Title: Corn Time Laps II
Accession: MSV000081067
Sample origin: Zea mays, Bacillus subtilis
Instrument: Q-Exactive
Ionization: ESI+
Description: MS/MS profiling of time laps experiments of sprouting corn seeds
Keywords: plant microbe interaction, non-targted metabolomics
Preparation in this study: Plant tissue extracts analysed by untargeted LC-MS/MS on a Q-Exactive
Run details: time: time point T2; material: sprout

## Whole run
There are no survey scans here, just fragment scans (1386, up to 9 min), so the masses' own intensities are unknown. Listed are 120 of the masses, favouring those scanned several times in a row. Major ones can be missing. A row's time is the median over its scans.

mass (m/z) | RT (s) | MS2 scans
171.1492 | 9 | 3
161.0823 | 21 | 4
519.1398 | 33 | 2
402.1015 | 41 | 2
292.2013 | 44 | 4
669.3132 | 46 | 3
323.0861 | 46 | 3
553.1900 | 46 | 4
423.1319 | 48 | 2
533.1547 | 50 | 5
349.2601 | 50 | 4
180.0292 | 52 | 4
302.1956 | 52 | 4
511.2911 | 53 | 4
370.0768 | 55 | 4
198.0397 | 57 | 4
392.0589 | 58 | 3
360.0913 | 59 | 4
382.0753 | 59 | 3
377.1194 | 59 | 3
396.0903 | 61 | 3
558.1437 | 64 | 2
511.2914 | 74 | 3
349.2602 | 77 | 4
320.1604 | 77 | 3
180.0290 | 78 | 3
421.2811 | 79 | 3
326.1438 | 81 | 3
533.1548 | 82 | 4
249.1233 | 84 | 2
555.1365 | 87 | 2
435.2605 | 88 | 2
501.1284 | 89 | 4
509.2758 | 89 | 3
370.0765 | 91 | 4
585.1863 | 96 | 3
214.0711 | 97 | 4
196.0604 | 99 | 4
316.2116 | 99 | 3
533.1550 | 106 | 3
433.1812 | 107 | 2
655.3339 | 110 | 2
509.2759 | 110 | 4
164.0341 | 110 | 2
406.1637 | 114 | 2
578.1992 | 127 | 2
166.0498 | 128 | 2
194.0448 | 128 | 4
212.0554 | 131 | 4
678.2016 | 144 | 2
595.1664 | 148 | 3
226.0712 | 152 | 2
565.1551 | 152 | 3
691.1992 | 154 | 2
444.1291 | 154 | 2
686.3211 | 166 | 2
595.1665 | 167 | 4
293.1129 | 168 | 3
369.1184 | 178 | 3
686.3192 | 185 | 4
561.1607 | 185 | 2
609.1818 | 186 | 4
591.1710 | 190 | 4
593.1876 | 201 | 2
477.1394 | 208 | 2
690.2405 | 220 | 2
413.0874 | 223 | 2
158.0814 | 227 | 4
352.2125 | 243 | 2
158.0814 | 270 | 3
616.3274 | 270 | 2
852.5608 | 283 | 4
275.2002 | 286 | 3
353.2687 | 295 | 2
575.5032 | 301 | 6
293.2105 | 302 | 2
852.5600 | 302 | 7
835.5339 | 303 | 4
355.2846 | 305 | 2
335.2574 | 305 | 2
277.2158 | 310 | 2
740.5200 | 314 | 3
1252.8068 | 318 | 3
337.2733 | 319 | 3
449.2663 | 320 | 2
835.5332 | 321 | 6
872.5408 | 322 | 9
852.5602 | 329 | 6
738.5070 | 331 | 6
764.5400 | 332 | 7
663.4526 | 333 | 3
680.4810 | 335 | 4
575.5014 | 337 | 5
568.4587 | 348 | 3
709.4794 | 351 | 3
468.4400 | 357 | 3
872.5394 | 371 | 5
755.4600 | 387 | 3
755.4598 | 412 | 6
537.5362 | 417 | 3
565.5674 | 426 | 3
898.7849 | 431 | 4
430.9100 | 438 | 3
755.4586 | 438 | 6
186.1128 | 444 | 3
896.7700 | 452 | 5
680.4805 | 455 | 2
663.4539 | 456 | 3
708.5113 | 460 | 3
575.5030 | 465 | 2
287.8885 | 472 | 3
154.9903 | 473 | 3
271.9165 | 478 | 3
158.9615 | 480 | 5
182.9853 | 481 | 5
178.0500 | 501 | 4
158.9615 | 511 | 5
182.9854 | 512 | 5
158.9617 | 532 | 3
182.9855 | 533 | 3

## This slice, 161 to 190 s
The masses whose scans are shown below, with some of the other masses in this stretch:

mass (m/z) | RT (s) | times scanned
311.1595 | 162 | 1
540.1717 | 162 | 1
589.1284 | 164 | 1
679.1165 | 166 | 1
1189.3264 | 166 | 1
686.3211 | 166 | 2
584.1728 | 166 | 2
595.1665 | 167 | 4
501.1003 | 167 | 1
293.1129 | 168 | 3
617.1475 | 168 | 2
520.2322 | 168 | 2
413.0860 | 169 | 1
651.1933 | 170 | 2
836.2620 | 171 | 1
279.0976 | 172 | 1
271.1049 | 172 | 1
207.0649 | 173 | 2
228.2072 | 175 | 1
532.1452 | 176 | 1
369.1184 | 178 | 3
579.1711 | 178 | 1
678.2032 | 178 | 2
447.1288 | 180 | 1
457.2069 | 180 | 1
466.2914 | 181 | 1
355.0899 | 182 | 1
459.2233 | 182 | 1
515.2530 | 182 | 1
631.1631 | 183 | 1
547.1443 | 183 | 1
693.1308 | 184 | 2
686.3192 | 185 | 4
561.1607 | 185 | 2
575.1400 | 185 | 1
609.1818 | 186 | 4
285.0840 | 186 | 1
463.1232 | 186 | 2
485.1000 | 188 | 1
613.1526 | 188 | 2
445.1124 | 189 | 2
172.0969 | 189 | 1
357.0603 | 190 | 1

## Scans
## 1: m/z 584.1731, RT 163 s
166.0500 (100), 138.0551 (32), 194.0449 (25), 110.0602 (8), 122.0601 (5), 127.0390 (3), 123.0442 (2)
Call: Tentative composition C24H30N3O14+.
Annotated peaks:
110.0602 = C6H8NO+
122.0601 = C7H8NO+
138.0551 = C7H8NO2+
166.0500 = C8H8NO3+
194.0449 = C9H8NO4+

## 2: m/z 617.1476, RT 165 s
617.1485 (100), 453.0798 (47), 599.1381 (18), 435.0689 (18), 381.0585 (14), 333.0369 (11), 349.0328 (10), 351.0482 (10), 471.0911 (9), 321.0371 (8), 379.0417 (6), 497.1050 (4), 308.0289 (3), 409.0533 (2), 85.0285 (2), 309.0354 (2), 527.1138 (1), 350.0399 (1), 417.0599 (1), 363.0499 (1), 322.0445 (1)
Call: [M+Na]+ of C27H30O15; probably 2''-O-rhamnosylisoorietin, CC1OC(OC2C(c3c(O)cc4oc(-c5ccc(O)c(O)c5)cc(=O)c4c3O)OC(CO)C(O)C2O)C(O)C(O)C1O or a near isomer.
Annotated peaks:
321.0371 = C16H10NaO6+
333.0369 = C17H10NaO6+
349.0328 = C17H10NaO7+
351.0482 = C17H12NaO7+
379.0417 = C18H12NaO8+
381.0585 = C18H14NaO8+
409.0533 = C19H14NaO9+
435.0689 = C21H16NaO9+ (C6H14O6 lost)
453.0798 = C21H18NaO10+ (C6H12O5 lost)
471.0911 = C21H20NaO11+ (C6H10O4 lost)
497.1050 = C23H22NaO11+ (C4H8O4 lost)
599.1381 = C27H28NaO14+ (H2O lost)
617.1485 = precursor
Chance of each structure for C27H30O15 [M+Na]+:
0.32 2''-O-rhamnosylisoorietin, CC1OC(OC2C(c3c(O)cc4oc(-c5ccc(O)c(O)c5)cc(=O)c4c3O)OC(CO)C(O)C2O)C(O)C(O)C1O
0.04 Orientin 2''-O-rhamnoside, CC1OC(OC2C(c3c(O)cc(O)c4c(=O)cc(-c5ccc(O)c(O)c5)oc34)OC(CO)C(O)C2O)C(O)C(O)C1O
0.64 other

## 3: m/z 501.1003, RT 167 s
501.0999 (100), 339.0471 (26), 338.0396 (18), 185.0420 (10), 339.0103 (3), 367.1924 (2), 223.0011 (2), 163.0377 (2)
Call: [M+Na]+ of C22H22O12; a weak lead is Isorhamnetin-3-O-glucoside, COc1cc(-c2oc3cc(O)cc(O)c3c(=O)c2OC2OC(CO)C(O)C(O)C2O)ccc1O or something close to it. Likely class: Flavonoids.
Annotated peaks:
185.0420 = C6H10NaO5+
338.0396 = C16H11NaO7+•
339.0103 = C15H8NaO8+ (C7H14O4 lost)
339.0471 = C16H12NaO7+ (C6H10O5 lost)
501.0999 = precursor

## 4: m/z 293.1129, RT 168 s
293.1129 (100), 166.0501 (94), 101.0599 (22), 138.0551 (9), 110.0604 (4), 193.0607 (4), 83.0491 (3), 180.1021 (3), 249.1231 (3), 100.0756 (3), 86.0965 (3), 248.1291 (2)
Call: Ranked ion formulas (unconfirmed): C14H17N2O5+, score 0.88. If right, neutral C14H16N2O5, [M+H]+. Assuming C14H17N2O5+: peaks explained: 193.0607 C9H9N2O3+, 166.0501 C8H8NO3+, 138.0551 C7H8NO2+, 110.0604 C6H8NO+, 101.0599 C5H9O2+.

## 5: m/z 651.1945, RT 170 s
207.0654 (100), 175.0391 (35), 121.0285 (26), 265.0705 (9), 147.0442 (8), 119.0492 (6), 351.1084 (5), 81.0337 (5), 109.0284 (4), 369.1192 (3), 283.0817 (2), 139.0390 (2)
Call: [M+H-H2O]+ of C30H36O17; a weak lead is Tenuifoliside B, COc1cc(C=CC(=O)OC2C(O)C(CO)OC2(CO)OC2OC(COC(=O)c3ccc(O)cc3)C(O)C(O)C2O)cc(OC)c1O or something close to it. Likely class: Cinnamic acids and derivatives.
Annotated peaks:
81.0337 = C5H5O+
119.0492 = C8H7O+
121.0285 = C7H5O2+
147.0442 = C9H7O2+
175.0391 = C10H7O3+
207.0654 = C11H11O4+
265.0705 = C13H13O6+
351.1084 = C17H19O8+

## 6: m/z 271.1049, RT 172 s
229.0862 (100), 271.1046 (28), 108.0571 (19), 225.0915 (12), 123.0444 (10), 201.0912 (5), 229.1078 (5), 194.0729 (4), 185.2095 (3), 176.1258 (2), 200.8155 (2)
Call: The ion is C13H16N2NaO3+. This ion alone may not settle the call. Much of the strong signal is not assigned to this ion.

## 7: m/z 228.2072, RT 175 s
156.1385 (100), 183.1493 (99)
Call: Tentative composition C12H26N3O+.
Annotated peaks:
156.1385 = C9H18NO+ (C3H8N2 lost)
183.1493 = C10H19N2O+ (C2H7N lost)

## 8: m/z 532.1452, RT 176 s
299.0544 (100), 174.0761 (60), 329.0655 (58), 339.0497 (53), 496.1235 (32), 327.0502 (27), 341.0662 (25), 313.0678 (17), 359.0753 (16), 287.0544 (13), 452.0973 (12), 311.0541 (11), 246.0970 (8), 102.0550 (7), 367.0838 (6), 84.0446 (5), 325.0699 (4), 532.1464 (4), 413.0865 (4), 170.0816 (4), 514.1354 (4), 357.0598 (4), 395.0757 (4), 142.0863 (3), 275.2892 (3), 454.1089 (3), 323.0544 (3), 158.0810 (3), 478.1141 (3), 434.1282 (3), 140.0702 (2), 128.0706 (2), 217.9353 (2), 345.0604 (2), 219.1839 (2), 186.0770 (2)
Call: Tentative composition C25H26NO12+.
Annotated peaks:
84.0446 = C4H6NO+
102.0550 = C4H8NO2+
170.0816 = C8H12NO3+
174.0761 = C7H12NO4+
246.0970 = C10H16NO6+
287.0544 = C15H11O6+
299.0544 = C16H11O6+
311.0541 = C17H11O6+
325.0699 = C18H13O6+
327.0502 = C17H11O7+
329.0655 = C17H13O7+
339.0497 = C18H11O7+ (C7H15NO5 lost)
341.0662 = C18H13O7+ (C7H13NO5 lost)
359.0753 = C18H15O8+ (C7H11NO4 lost)
413.0865 = C21H17O9+ (C4H9NO3 lost)
452.0973 = C23H18NO9+
496.1235 = C25H22NO10+ (2 H2O lost)
514.1354 = C25H24NO11+ (H2O lost)
532.1464 = precursor

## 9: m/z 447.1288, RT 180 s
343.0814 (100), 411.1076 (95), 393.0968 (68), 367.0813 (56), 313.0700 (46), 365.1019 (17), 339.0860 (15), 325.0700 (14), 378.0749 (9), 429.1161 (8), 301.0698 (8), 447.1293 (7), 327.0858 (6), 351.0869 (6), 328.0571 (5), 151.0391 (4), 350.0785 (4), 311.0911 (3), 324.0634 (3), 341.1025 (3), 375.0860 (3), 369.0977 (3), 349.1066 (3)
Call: The ion is C22H23O10+. Likely class: Flavonoids.
Annotated peaks:
151.0391 = C8H7O3+
301.0698 = C16H13O6+ (C6H10O4 lost)
313.0700 = C17H13O6+ (C5H10O4 lost)
325.0700 = C18H13O6+ (C4H10O4 lost)
327.0858 = C18H15O6+ (C4H8O4 lost)
339.0860 = C19H15O6+ (C3H8O4 lost)
343.0814 = C18H15O7+ (C4H8O3 lost)
351.0869 = C20H15O6+
365.1019 = C21H17O6+
367.0813 = C20H15O7+
393.0968 = C22H17O7+ (3 H2O lost)
411.1076 = C22H19O8+ (2 H2O lost)
447.1293 = precursor

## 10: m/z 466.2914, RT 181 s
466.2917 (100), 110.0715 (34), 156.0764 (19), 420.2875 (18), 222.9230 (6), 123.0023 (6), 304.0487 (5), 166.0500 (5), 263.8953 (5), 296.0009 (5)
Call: Fragments with one fitting formula: 156.0764 C6H10N3O2+, 110.0715 C5H8N3+. Possible markers: 110.0715 (histidine immonium).

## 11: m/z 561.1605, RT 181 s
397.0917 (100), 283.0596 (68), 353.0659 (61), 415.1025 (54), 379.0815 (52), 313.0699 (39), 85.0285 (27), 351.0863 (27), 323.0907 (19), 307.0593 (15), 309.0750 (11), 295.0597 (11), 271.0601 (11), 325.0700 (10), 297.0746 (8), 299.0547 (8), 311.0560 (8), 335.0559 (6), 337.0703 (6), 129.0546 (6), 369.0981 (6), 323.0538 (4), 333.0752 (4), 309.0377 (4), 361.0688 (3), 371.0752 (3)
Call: [M+H]+ of C27H28O13; probably cassiaoccidentalin A, CC1OC(c2c(O)cc3oc(-c4ccc(O)cc4)cc(=O)c3c2O)C(OC2OC(C)C(O)C(O)C2O)C(=O)C1O or a near isomer. Likely class: Flavonoids.
Annotated peaks:
85.0285 = C4H5O2+
129.0546 = C6H9O3+
271.0601 = C15H11O5+
283.0596 = C16H11O5+
295.0597 = C17H11O5+
299.0547 = C16H11O6+
307.0593 = C18H11O5+
309.0750 = C18H13O5+
311.0560 = C17H11O6+
313.0699 = C17H13O6+
323.0907 = C19H15O5+
325.0700 = C18H13O6+
333.0752 = C20H13O5+
335.0559 = C19H11O6+
337.0703 = C19H13O6+
351.0863 = C20H15O6+
353.0659 = C19H13O7+
369.0981 = C20H17O7+ (C7H12O6 lost)
379.0815 = C21H15O7+ (C6H14O6 lost)
397.0917 = C21H17O8+ (C6H12O5 lost)
415.1025 = C21H19O9+ (C6H10O4 lost)
Chance of each structure for C27H28O13 [M+H]+:
0.16 cassiaoccidentalin A, CC1OC(c2c(O)cc3oc(-c4ccc(O)cc4)cc(=O)c3c2O)C(OC2OC(C)C(O)C(O)C2O)C(=O)C1O
0.04 CC1OC(c2c(O)cc(O)c3c(=O)cc(-c4ccc(O)cc4)oc23)C(OC2OC(C)C(O)C(O)C2O)C(=O)C1O
0.80 other

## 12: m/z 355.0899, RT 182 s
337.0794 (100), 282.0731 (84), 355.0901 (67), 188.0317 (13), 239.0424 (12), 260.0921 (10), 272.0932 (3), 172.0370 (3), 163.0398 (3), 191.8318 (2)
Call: Tentative composition C16H16N2NaO6+.
Annotated peaks:
188.0317 = C8H7NNaO3+ (C8H9NO3 lost)
239.0424 = C11H8N2NaO3+ (C5H8O3 lost)
260.0921 = C14H14NO4+ (C2H2NNaO2 lost)
282.0731 = C14H13NNaO4+ (C2H3NO2 lost)
337.0794 = C16H14N2NaO5+ (H2O lost)
355.0901 = precursor

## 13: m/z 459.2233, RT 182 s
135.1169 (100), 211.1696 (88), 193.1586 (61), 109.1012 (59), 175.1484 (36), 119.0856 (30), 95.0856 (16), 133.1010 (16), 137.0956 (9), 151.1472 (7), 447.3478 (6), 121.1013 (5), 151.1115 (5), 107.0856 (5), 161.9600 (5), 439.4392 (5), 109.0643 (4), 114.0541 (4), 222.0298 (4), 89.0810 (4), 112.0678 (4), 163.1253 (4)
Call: [M+H]+ of C22H34O10; a weak lead is CC1=CC(=O)CC(C)(C)C1CCC(C)OC1OC(COC(=O)CC(=O)O)C(O)C(O)C1O or something close to it. Likely class: Fatty Acyls.
Annotated peaks:
95.0856 = C7H11+
107.0856 = C8H11+
109.0643 = C7H9O+
109.1012 = C8H13+
119.0856 = C9H11+
121.1013 = C9H13+
133.1010 = C10H13+
135.1169 = C10H15+
137.0956 = C9H13O+
151.1115 = C10H15O+
175.1484 = C13H19+
193.1586 = C13H21O+
211.1696 = C13H23O2+

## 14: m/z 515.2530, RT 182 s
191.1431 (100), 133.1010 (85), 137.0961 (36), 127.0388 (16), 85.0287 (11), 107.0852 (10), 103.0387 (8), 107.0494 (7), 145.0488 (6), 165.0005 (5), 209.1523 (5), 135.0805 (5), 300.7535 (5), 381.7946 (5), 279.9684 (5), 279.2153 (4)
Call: Fragments with one fitting formula: 137.0961 C9H13O+, 135.0805 C9H11O+, 133.1010 C10H13+, 127.0388 C6H7O3+, 107.0852 C8H11+, 107.0494 C7H7O+, 103.0387 C4H7O3+, 85.0287 C4H5O2+.

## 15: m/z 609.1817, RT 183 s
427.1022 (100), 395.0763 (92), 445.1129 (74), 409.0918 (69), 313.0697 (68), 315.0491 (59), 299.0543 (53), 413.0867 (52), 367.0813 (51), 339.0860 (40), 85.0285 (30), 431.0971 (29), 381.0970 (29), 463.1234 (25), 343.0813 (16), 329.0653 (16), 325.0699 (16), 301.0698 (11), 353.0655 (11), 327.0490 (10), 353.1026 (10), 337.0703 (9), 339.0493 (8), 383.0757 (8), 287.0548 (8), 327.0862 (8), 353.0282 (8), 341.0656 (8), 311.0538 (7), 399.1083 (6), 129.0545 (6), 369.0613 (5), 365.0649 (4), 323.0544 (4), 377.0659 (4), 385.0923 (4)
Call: C28H33O15+; most likely C28H32O15 as [M+H]+. No structure assigned.
Annotated peaks:
85.0285 = C4H5O2+
129.0545 = C6H9O3+
287.0548 = C15H11O6+
299.0543 = C16H11O6+
301.0698 = C16H13O6+
313.0697 = C17H13O6+
315.0491 = C16H11O7+
325.0699 = C18H13O6+
327.0490 = C17H11O7+
327.0862 = C18H15O6+
329.0653 = C17H13O7+
337.0703 = C19H13O6+
339.0493 = C18H11O7+
339.0860 = C19H15O6+
341.0656 = C18H13O7+
343.0813 = C18H15O7+
353.0655 = C19H13O7+
353.1026 = C20H17O6+
367.0813 = C20H15O7+
369.0613 = C19H13O8+
381.0970 = C21H17O7+
383.0757 = C20H15O8+
399.1083 = C21H19O8+
413.0867 = C21H17O9+ (C7H16O6 lost)
427.1022 = C22H19O9+ (C6H14O6 lost)
431.0971 = C21H19O10+ (C7H14O5 lost)
445.1129 = C22H21O10+ (C6H12O5 lost)
463.1234 = C22H23O11+ (C6H10O4 lost)

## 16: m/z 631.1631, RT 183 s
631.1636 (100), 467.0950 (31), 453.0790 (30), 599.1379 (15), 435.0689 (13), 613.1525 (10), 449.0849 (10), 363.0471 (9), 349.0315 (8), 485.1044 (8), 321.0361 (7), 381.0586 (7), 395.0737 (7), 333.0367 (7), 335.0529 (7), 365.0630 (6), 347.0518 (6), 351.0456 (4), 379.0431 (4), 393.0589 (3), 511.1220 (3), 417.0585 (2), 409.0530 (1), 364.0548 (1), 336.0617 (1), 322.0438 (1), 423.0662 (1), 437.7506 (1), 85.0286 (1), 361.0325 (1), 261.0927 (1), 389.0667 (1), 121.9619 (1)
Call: Comes out with scan 15, and together they fit one molecule, C28H32O15, as [M+H]+ there and [M+Na]+ here. The ion is then C28H32NaO15+.
Annotated peaks:
321.0361 = C16H10NaO6+
333.0367 = C17H10NaO6+
335.0529 = C17H12NaO6+
347.0518 = C18H12NaO6+
349.0315 = C17H10NaO7+
363.0471 = C18H12NaO7+
365.0630 = C18H14NaO7+
379.0431 = C18H12NaO8+
381.0586 = C18H14NaO8+
393.0589 = C19H14NaO8+
395.0737 = C19H16NaO8+
409.0530 = C19H14NaO9+
435.0689 = C21H16NaO9+ (C7H16O6 lost)
449.0849 = C22H18NaO9+ (C6H14O6 lost)
453.0790 = C21H18NaO10+ (C7H14O5 lost)
467.0950 = C22H20NaO10+ (C6H12O5 lost)
485.1044 = C22H22NaO11+ (C6H10O4 lost)
599.1379 = C27H28NaO14+ (CH4O lost)
613.1525 = C28H30NaO14+ (H2O lost)
631.1636 = precursor

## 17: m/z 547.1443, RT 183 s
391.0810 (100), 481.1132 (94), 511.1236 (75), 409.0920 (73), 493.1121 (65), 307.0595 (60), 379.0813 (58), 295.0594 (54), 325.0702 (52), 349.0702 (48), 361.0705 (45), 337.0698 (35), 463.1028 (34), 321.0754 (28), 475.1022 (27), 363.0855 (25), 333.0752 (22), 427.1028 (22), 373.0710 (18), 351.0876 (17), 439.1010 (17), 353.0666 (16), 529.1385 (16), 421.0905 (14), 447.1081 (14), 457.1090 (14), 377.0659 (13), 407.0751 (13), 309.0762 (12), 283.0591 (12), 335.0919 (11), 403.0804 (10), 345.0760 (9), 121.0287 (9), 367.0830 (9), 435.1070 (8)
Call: The ion is C26H27O13+. Likely class: Flavonoids.
Annotated peaks:
121.0287 = C7H5O2+
283.0591 = C16H11O5+
295.0594 = C17H11O5+
307.0595 = C18H11O5+
309.0762 = C18H13O5+
321.0754 = C19H13O5+
325.0702 = C18H13O6+
333.0752 = C20H13O5+
335.0919 = C20H15O5+
337.0698 = C19H13O6+
349.0702 = C20H13O6+ (C6H14O7 lost)
351.0876 = C20H15O6+ (C6H12O7 lost)
353.0666 = C19H13O7+ (C7H14O6 lost)
363.0855 = C21H15O6+ (C5H12O7 lost)
379.0813 = C21H15O7+ (C5H12O6 lost)
403.0804 = C23H15O7+
409.0920 = C22H17O8+ (C4H10O5 lost)
421.0905 = C23H17O8+
427.1028 = C22H19O9+ (C4H8O4 lost)
435.1070 = C24H19O8+
439.1010 = C23H19O9+ (C3H8O4 lost)
447.1081 = C25H19O8+
463.1028 = C25H19O9+
475.1022 = C26H19O9+
481.1132 = C25H21O10+
493.1121 = C26H21O10+ (3 H2O lost)
511.1236 = C26H23O11+ (2 H2O lost)

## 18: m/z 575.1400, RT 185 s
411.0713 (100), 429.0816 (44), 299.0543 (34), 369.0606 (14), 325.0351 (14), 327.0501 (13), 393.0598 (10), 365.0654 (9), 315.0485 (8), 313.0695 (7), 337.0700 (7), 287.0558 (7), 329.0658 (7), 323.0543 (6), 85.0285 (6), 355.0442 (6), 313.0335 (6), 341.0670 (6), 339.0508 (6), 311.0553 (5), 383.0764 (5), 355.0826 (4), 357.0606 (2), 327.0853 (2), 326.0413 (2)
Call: C27H27O14+; most likely C27H26O14 as [M+H]+. No structure assigned. Likely class: Flavonoids.
Annotated peaks:
85.0285 = C4H5O2+
287.0558 = C15H11O6+
299.0543 = C16H11O6+
311.0553 = C17H11O6+
313.0335 = C16H9O7+
323.0543 = C18H11O6+
325.0351 = C17H9O7+
327.0501 = C17H11O7+
329.0658 = C17H13O7+
337.0700 = C19H13O6+
339.0508 = C18H11O7+
341.0670 = C18H13O7+
355.0442 = C18H11O8+
365.0654 = C20H13O7+
369.0606 = C19H13O8+
383.0764 = C20H15O8+ (C7H12O6 lost)
393.0598 = C21H13O8+ (C6H14O6 lost)
411.0713 = C21H15O9+ (C6H12O5 lost)
429.0816 = C21H17O10+ (C6H10O4 lost)

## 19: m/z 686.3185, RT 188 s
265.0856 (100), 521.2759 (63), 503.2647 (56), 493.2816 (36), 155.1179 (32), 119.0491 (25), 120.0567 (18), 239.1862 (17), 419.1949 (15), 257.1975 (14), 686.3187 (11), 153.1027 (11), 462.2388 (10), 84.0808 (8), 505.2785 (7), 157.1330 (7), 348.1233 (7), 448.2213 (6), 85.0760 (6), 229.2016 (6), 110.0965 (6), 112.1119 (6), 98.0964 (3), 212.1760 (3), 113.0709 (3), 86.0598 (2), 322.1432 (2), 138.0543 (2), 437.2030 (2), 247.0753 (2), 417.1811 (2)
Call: Fragments with one fitting formula: 155.1179 C8H15N2O+, 153.1027 C8H13N2O+, 112.1119 C7H14N+, 110.0965 C7H12N+, 85.0760 C4H9N2+, 84.0808 C5H10N+.

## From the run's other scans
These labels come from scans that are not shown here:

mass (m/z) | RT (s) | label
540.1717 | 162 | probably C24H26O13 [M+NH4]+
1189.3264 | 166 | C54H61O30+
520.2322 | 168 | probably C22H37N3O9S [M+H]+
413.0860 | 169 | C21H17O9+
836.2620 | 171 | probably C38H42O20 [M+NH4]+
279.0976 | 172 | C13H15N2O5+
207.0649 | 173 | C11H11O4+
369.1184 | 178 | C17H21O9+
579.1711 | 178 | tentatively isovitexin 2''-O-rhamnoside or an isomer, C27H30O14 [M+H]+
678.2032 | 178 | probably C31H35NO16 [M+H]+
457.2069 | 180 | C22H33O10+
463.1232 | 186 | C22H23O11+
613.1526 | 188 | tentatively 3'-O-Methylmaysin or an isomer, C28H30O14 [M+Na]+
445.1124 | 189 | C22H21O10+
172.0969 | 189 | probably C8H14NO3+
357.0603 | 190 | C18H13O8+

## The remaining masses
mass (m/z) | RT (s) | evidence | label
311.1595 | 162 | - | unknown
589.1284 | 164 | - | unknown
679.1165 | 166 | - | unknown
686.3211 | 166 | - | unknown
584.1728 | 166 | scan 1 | tentatively C24H30N3O14+
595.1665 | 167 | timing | probably [M+H]+ of the molecule that gives 617.1475 (likely 2''-O-rhamnosylisoorietin or an isomer)
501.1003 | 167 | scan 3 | tentatively Isorhamnetin-3-O-glucoside or an isomer, C22H22O12 [M+Na]+
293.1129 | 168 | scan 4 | unknown
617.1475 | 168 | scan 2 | likely 2''-O-rhamnosylisoorietin or an isomer, C27H30O15 [M+Na]+
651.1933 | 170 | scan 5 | tentatively Tenuifoliside B or an isomer, C30H36O17 [M+H-H2O]+
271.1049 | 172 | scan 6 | probably C13H16N2NaO3+ (the spectrum may be mixed)
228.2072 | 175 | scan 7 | tentatively C12H26N3O+
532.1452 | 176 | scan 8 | tentatively C25H26NO12+
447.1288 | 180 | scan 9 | C22H23O10+
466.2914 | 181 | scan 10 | unknown
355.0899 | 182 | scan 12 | tentatively C16H16N2NaO6+
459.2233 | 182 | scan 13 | tentatively CC1=CC(=O)CC(C)(C)C1CCC(C)OC1OC(COC(=O)CC(=O)O)C(O)C(O)C1O or an isomer, C22H34O10 [M+H]+
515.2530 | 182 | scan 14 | unknown
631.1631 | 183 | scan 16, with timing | probably [M+Na]+ of the molecule that gives 609.1818 (C28H32O15)
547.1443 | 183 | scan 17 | C26H27O13+
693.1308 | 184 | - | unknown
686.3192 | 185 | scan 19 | unknown
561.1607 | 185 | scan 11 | likely cassiaoccidentalin A or an isomer, C27H28O13 [M+H]+
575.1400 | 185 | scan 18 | probably C27H26O14 [M+H]+
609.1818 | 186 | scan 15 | probably C28H32O15 [M+H]+
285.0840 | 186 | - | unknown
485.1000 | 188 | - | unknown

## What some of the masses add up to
- At 168 s, 2 masses probably come from one molecule, likely 2''-O-rhamnosylisoorietin or an isomer (C27H30O15): 617.1475 [M+Na]+ and 595.1665 [M+H]+.
- At 186 s, 2 masses probably come from one molecule, C28H32O15: 609.1818 [M+H]+ and 631.1631 [M+Na]+.